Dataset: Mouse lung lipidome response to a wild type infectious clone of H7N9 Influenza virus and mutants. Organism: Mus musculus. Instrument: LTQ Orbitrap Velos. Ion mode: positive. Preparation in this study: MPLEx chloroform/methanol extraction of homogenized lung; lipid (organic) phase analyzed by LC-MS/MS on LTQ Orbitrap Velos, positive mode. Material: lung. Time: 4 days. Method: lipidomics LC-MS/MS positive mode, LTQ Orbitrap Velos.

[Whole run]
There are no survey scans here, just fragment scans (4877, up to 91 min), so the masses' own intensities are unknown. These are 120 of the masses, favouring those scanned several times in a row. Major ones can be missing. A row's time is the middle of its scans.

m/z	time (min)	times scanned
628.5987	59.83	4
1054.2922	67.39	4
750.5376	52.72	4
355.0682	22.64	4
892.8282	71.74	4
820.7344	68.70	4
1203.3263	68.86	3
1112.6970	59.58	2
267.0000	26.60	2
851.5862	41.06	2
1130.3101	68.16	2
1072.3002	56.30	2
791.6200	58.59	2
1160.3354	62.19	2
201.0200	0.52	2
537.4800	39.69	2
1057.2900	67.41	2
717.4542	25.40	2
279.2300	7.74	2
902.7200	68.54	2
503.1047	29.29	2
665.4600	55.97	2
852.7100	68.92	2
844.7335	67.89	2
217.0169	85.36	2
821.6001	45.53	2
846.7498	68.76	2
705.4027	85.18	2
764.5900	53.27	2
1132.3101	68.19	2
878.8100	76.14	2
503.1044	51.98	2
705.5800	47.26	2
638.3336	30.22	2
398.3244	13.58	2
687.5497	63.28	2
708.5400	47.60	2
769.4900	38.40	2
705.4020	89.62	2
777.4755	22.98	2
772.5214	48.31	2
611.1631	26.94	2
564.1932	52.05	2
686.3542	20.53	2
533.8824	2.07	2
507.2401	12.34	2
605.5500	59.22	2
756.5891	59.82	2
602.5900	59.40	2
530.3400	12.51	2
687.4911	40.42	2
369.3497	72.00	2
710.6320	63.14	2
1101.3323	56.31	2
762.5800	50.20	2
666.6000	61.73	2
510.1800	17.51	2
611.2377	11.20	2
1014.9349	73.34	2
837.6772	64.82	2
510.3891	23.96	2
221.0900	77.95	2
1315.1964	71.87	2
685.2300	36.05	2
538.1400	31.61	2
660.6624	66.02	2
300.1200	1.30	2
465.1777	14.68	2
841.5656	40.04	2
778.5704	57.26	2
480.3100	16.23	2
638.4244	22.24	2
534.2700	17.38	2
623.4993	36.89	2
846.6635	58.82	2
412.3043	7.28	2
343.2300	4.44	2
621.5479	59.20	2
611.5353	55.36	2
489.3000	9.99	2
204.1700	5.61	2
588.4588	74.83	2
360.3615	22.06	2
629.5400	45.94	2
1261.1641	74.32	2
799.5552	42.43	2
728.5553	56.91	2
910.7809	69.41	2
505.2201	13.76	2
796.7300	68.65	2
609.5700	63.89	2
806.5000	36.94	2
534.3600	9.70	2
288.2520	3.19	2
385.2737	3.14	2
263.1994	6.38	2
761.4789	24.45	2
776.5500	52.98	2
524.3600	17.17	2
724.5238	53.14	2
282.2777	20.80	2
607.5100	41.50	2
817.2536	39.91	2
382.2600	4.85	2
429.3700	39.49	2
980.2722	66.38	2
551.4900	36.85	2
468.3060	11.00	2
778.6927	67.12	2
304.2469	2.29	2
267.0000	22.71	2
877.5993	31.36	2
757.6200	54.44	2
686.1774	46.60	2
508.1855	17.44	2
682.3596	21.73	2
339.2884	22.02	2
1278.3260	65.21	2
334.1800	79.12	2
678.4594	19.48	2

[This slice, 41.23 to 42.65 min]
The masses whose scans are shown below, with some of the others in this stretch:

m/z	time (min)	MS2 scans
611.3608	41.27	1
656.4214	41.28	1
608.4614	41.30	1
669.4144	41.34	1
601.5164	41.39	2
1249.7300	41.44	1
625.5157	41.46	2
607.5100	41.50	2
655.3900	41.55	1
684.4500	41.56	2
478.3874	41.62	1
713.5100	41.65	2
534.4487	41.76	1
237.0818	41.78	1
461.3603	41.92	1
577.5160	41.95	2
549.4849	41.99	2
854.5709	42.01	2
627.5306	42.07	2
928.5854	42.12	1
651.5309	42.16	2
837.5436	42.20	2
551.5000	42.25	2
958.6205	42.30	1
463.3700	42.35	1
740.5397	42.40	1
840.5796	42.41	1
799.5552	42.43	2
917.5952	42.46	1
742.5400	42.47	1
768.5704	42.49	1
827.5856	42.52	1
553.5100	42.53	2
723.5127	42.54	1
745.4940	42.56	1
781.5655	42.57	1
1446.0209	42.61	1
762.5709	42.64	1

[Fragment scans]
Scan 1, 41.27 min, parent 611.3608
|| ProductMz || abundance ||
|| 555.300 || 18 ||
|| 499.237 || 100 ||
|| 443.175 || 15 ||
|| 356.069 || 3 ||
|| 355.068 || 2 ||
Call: Best ion formula, uncertain: C40H52O3P+.
Fragment ions: 555.300 C36H44O3P+ (loss of C4H8); 499.237 C32H36O3P+ (loss of C8H16); 443.175 C28H28O3P+ (loss of C12H24)
Chance of each structure for C40H51O3P [M+H]+: CC(C)(C)c1ccc(OP(Oc2ccc(-c3ccccc3)cc2)Oc2ccc(C(C)(C)C)cc2C(C)(C)C)c(C(C)(C)C)c1 (in silico), p=0.10; other, p=0.90

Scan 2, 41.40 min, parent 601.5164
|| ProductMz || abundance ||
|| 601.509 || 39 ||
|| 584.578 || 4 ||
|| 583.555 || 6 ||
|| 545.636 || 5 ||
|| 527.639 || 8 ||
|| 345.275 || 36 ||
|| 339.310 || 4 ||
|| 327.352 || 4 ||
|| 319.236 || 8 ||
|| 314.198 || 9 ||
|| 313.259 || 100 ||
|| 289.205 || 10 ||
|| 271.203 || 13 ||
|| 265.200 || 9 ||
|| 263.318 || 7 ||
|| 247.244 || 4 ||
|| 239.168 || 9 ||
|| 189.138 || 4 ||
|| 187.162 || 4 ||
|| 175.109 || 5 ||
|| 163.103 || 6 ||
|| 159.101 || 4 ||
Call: Best ion formula, uncertain: C39H69O4+. This scan alone may not settle the call. Some main peaks are unassigned, so the spectrum may be mixed.

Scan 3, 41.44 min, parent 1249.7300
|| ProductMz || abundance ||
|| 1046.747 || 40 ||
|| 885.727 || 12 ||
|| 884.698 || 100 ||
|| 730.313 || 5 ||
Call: Tentatively CCCCCCCCCCCCCC=CC(O)C(COC1OC(CO)C(OC2OC(CO)C(OC3OC(CO)C(O)C(O)C3NC(C)=O)C(OC3OC(CO)C(O)C(O)C3O)C2O)C(O)C1O)NC(=O)CCCCCCCCCCCCCCC or a related isomer (C60H110N2O23, [M+Na]+). Likely class: Sphingolipids. This scan alone may not settle the call.
Fragment ions: 730.313 C30H52NO19+

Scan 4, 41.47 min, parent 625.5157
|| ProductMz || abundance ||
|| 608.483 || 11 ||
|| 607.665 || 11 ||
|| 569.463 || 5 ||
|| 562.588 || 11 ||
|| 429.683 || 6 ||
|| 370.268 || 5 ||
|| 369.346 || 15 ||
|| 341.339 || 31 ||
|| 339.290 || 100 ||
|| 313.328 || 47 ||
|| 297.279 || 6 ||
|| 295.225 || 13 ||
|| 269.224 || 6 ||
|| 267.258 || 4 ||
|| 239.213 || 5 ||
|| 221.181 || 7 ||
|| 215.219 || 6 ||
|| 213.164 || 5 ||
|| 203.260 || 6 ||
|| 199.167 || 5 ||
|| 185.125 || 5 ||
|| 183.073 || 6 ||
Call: Best ion formula, uncertain: C41H69O4+.

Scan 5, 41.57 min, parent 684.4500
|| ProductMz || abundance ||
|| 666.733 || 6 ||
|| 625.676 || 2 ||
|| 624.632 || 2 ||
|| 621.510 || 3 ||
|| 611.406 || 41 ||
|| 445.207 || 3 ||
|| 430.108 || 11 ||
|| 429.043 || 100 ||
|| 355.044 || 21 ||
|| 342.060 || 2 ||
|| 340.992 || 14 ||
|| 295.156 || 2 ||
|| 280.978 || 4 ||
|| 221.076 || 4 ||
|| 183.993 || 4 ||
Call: Likely siloxane background ion. This scan alone may not settle the call.

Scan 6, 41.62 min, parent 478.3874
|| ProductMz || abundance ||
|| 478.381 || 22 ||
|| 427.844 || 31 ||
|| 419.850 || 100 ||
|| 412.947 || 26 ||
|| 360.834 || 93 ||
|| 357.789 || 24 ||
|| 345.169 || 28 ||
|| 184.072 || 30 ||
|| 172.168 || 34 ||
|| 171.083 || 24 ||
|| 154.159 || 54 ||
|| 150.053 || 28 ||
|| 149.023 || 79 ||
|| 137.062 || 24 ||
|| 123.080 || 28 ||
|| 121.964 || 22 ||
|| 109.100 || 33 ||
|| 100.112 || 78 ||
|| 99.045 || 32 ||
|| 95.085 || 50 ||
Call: Small ions: 123.080 C8H11O+, 109.100 C8H13+, 100.112 C6H14N+, 95.085 C7H11+. Formula: undetermined. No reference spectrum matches.

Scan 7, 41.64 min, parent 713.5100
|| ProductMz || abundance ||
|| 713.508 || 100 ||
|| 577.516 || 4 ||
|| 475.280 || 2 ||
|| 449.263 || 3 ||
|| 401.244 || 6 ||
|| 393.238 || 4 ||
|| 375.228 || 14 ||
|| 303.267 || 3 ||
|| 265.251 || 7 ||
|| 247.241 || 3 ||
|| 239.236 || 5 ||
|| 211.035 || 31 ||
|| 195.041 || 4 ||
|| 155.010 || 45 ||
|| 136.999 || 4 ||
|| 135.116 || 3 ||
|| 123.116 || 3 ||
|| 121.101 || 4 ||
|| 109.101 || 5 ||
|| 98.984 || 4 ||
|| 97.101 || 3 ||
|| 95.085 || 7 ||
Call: Small ions: 135.116 C10H15+, 123.116 C9H15+, 121.101 C9H13+, 109.101 C8H13+, 97.101 C7H13+, 95.085 C7H11+. Ranked ion formulas (unconfirmed): C40H74O8P+ 0.13. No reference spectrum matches.

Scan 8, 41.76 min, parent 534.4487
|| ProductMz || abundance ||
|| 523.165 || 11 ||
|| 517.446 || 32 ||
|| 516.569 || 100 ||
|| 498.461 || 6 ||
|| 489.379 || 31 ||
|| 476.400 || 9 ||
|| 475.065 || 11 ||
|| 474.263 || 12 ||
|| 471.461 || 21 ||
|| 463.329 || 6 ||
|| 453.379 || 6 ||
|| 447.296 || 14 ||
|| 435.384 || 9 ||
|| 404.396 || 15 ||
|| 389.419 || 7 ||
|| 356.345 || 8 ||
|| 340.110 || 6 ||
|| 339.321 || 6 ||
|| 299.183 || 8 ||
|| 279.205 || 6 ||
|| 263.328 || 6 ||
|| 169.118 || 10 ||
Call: Best ion formula, uncertain: C33H60NO4+. Some main peaks are unassigned, so the spectrum may be mixed.

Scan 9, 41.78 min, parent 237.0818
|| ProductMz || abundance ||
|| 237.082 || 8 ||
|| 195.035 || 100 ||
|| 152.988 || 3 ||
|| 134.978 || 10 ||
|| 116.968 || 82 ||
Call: Likely inorganic or metal-containing ion.

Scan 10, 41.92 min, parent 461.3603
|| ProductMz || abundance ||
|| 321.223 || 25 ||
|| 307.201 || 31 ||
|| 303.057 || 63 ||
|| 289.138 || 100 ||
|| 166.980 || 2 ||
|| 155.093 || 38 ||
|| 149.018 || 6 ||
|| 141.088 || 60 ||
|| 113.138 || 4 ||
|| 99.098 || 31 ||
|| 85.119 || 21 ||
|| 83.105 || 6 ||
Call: Best ion formula, uncertain: C29H49O4+. This ion alone may not settle the call. Some main peaks are unassigned, so the spectrum may be mixed.

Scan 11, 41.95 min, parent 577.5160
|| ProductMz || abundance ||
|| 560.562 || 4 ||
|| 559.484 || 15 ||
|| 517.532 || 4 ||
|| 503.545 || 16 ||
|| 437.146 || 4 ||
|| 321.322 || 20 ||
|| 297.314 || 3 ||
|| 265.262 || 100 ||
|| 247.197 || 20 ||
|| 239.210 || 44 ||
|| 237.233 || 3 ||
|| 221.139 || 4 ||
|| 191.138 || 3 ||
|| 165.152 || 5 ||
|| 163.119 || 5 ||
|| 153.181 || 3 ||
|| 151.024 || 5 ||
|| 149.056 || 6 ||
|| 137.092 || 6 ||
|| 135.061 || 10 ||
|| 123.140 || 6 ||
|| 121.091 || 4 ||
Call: Composition C37H69O4+; not identified further. This scan alone may not settle the call. Some main peaks are unassigned, so the spectrum may be mixed.

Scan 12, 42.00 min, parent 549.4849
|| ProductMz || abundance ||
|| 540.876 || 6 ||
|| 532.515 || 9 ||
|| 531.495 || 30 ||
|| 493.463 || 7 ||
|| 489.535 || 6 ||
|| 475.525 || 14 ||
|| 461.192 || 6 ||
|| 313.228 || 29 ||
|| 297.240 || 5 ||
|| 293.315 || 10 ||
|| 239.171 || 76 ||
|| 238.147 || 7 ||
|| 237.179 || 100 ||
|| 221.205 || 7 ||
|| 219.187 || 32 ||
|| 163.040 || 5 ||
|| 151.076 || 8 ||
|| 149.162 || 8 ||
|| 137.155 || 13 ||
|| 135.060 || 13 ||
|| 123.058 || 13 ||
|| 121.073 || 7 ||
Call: Composition C35H65O4+; not identified further. This scan alone may not settle the call. Some main peaks are unassigned, so the spectrum may be mixed.

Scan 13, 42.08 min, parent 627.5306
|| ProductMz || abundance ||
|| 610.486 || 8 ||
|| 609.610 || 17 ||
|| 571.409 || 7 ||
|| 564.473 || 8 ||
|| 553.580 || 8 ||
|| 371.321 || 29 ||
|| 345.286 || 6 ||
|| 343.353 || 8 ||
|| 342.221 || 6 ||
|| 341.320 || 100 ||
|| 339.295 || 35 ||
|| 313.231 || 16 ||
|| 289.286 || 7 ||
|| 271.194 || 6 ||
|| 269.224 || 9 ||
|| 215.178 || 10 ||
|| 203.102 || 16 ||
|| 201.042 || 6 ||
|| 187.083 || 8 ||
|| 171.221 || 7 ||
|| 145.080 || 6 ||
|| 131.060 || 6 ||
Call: Best ion formula, uncertain: C41H71O4+.

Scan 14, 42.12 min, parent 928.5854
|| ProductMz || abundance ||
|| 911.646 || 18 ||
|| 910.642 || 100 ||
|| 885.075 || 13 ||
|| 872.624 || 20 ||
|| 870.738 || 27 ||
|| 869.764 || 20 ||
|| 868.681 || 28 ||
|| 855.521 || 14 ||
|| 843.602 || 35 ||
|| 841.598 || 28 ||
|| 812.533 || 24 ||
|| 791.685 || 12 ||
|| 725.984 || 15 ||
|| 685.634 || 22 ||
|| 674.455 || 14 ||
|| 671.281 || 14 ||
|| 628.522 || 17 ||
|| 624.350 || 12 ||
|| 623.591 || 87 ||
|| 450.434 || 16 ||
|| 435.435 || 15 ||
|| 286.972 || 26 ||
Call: Best ion formula, uncertain: C49H87NO13P+. This scan alone may not settle the call.

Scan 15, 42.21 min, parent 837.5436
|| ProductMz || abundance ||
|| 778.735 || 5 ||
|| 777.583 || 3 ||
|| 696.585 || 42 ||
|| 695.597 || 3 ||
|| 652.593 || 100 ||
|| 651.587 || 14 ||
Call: Tentatively the lipid PS 40:6 (C46H78NO10P, [M+H]+). The selected precursor is its M+1 isotope peak.

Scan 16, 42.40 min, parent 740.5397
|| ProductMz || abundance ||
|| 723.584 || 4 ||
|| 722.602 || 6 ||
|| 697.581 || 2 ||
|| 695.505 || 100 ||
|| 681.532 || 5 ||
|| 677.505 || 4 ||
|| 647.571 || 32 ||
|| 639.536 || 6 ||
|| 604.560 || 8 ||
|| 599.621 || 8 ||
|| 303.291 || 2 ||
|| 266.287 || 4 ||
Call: Best ion formula, uncertain: C38H79NO10P+. Likely class: Glycerophospholipids. This ion alone may not settle the call.

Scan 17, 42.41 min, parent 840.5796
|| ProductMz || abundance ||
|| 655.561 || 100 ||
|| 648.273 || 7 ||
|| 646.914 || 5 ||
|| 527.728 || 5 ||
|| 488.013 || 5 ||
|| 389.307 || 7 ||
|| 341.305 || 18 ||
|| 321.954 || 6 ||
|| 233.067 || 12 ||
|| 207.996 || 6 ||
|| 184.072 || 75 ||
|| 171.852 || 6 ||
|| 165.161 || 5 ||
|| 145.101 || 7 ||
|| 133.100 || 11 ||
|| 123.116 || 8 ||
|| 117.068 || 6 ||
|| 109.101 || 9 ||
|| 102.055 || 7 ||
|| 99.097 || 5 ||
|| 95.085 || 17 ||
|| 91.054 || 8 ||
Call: Small ions: 145.101 C11H13+, 133.100 C10H13+, 123.116 C9H15+, 109.101 C8H13+, 102.055 C4H8NO2+, 95.085 C7H11+, 91.054 C7H7+. Formula: undetermined. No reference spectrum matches.

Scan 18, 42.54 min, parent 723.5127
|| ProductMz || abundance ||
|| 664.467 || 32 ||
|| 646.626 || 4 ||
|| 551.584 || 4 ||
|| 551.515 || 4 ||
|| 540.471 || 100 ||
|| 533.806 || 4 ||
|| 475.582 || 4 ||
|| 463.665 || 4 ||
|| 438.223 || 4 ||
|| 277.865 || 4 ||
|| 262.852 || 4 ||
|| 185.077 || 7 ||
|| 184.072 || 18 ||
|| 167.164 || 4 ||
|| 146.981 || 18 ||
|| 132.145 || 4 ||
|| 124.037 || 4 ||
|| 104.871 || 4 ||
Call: Best ion formula, uncertain: C38H76O10P+. This ion alone may not settle the call.

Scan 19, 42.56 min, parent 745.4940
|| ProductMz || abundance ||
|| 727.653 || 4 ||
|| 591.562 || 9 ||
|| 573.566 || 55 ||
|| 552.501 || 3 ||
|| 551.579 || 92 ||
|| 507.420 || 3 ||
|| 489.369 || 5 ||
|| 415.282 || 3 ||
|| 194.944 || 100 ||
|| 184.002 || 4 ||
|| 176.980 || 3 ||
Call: Best ion formula, uncertain: C38H75NaO10P+. This scan alone may not settle the call.

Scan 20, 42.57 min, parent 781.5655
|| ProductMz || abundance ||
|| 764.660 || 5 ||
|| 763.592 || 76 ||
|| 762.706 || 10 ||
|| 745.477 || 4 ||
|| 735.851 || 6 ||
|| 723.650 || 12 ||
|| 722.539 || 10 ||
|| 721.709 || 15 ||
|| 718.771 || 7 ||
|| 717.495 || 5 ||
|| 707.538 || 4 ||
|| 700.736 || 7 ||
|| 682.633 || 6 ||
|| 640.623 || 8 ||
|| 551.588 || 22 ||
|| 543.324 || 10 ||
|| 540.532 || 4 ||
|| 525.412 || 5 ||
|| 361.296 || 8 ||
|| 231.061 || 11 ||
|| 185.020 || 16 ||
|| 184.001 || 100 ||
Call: Probably PS 34:0, C40H78NO10P, as [M+NH4]+.

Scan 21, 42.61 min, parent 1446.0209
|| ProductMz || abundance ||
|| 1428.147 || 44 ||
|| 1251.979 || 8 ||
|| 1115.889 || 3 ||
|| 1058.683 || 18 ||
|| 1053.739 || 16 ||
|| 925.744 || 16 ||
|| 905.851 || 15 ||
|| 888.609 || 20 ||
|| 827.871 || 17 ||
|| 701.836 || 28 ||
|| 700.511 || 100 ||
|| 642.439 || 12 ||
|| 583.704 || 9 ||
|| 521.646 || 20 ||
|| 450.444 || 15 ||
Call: Best ion formula, uncertain: C76H151O20P2+. This ion alone may not settle the call. Some main peaks are unassigned, so the spectrum may be mixed.

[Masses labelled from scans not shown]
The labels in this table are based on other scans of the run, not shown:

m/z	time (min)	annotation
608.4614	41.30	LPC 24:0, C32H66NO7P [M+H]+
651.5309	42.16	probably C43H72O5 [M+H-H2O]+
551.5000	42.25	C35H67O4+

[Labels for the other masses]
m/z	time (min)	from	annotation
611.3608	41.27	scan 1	tentatively C40H52O3P+
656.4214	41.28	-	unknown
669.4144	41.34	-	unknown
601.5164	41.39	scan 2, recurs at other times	tentatively C39H69O4+ (the spectrum may be mixed) (perhaps background, or a peak's tail)
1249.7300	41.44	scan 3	tentatively CCCCCCCCCCCCCC=CC(O)C(COC1OC(CO)C(OC2OC(CO)C(OC3OC(CO)C(O)C(O)C3NC(C)=O)C(OC3OC(CO)C(O)C(O)C3O)C2O)C(O)C1O)NC(=O)CCCCCCCCCCCCCCC or an isomer, C60H110N2O23 [M+Na]+
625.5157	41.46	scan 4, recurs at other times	tentatively C41H69O4+ (perhaps background, or a peak's tail)
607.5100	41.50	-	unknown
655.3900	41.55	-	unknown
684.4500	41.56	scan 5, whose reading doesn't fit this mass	unknown
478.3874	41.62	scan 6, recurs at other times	unknown (perhaps background, or a peak's tail)
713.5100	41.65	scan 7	unknown
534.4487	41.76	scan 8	tentatively C33H60NO4+ (the spectrum may be mixed)
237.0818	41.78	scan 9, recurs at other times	probably an inorganic or metal-containing ion (perhaps background, or a peak's tail)
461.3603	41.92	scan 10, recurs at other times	tentatively C29H49O4+ (the spectrum may be mixed) (perhaps background, or a peak's tail)
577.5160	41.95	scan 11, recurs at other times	probably C37H69O4+ (the spectrum may be mixed) (perhaps background, or a peak's tail)
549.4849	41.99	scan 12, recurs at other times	probably C35H65O4+ (the spectrum may be mixed) (perhaps background, or a peak's tail)
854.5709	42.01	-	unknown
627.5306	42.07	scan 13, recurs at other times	tentatively C41H71O4+ (perhaps background, or a peak's tail)
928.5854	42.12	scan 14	tentatively C49H87NO13P+
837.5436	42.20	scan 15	perhaps an isotope peak of C46H79NO10P+
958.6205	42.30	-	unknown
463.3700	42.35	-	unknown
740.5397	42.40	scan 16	tentatively C38H79NO10P+
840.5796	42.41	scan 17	unknown
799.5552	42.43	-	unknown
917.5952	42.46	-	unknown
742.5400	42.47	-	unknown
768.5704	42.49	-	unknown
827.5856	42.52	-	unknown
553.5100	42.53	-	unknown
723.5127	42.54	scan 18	tentatively C38H76O10P+
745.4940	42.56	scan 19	tentatively C38H75NaO10P+
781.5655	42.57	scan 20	likely PS 34:0, C40H78NO10P [M+NH4]+
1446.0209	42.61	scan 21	tentatively C76H151O20P2+ (the spectrum may be mixed)
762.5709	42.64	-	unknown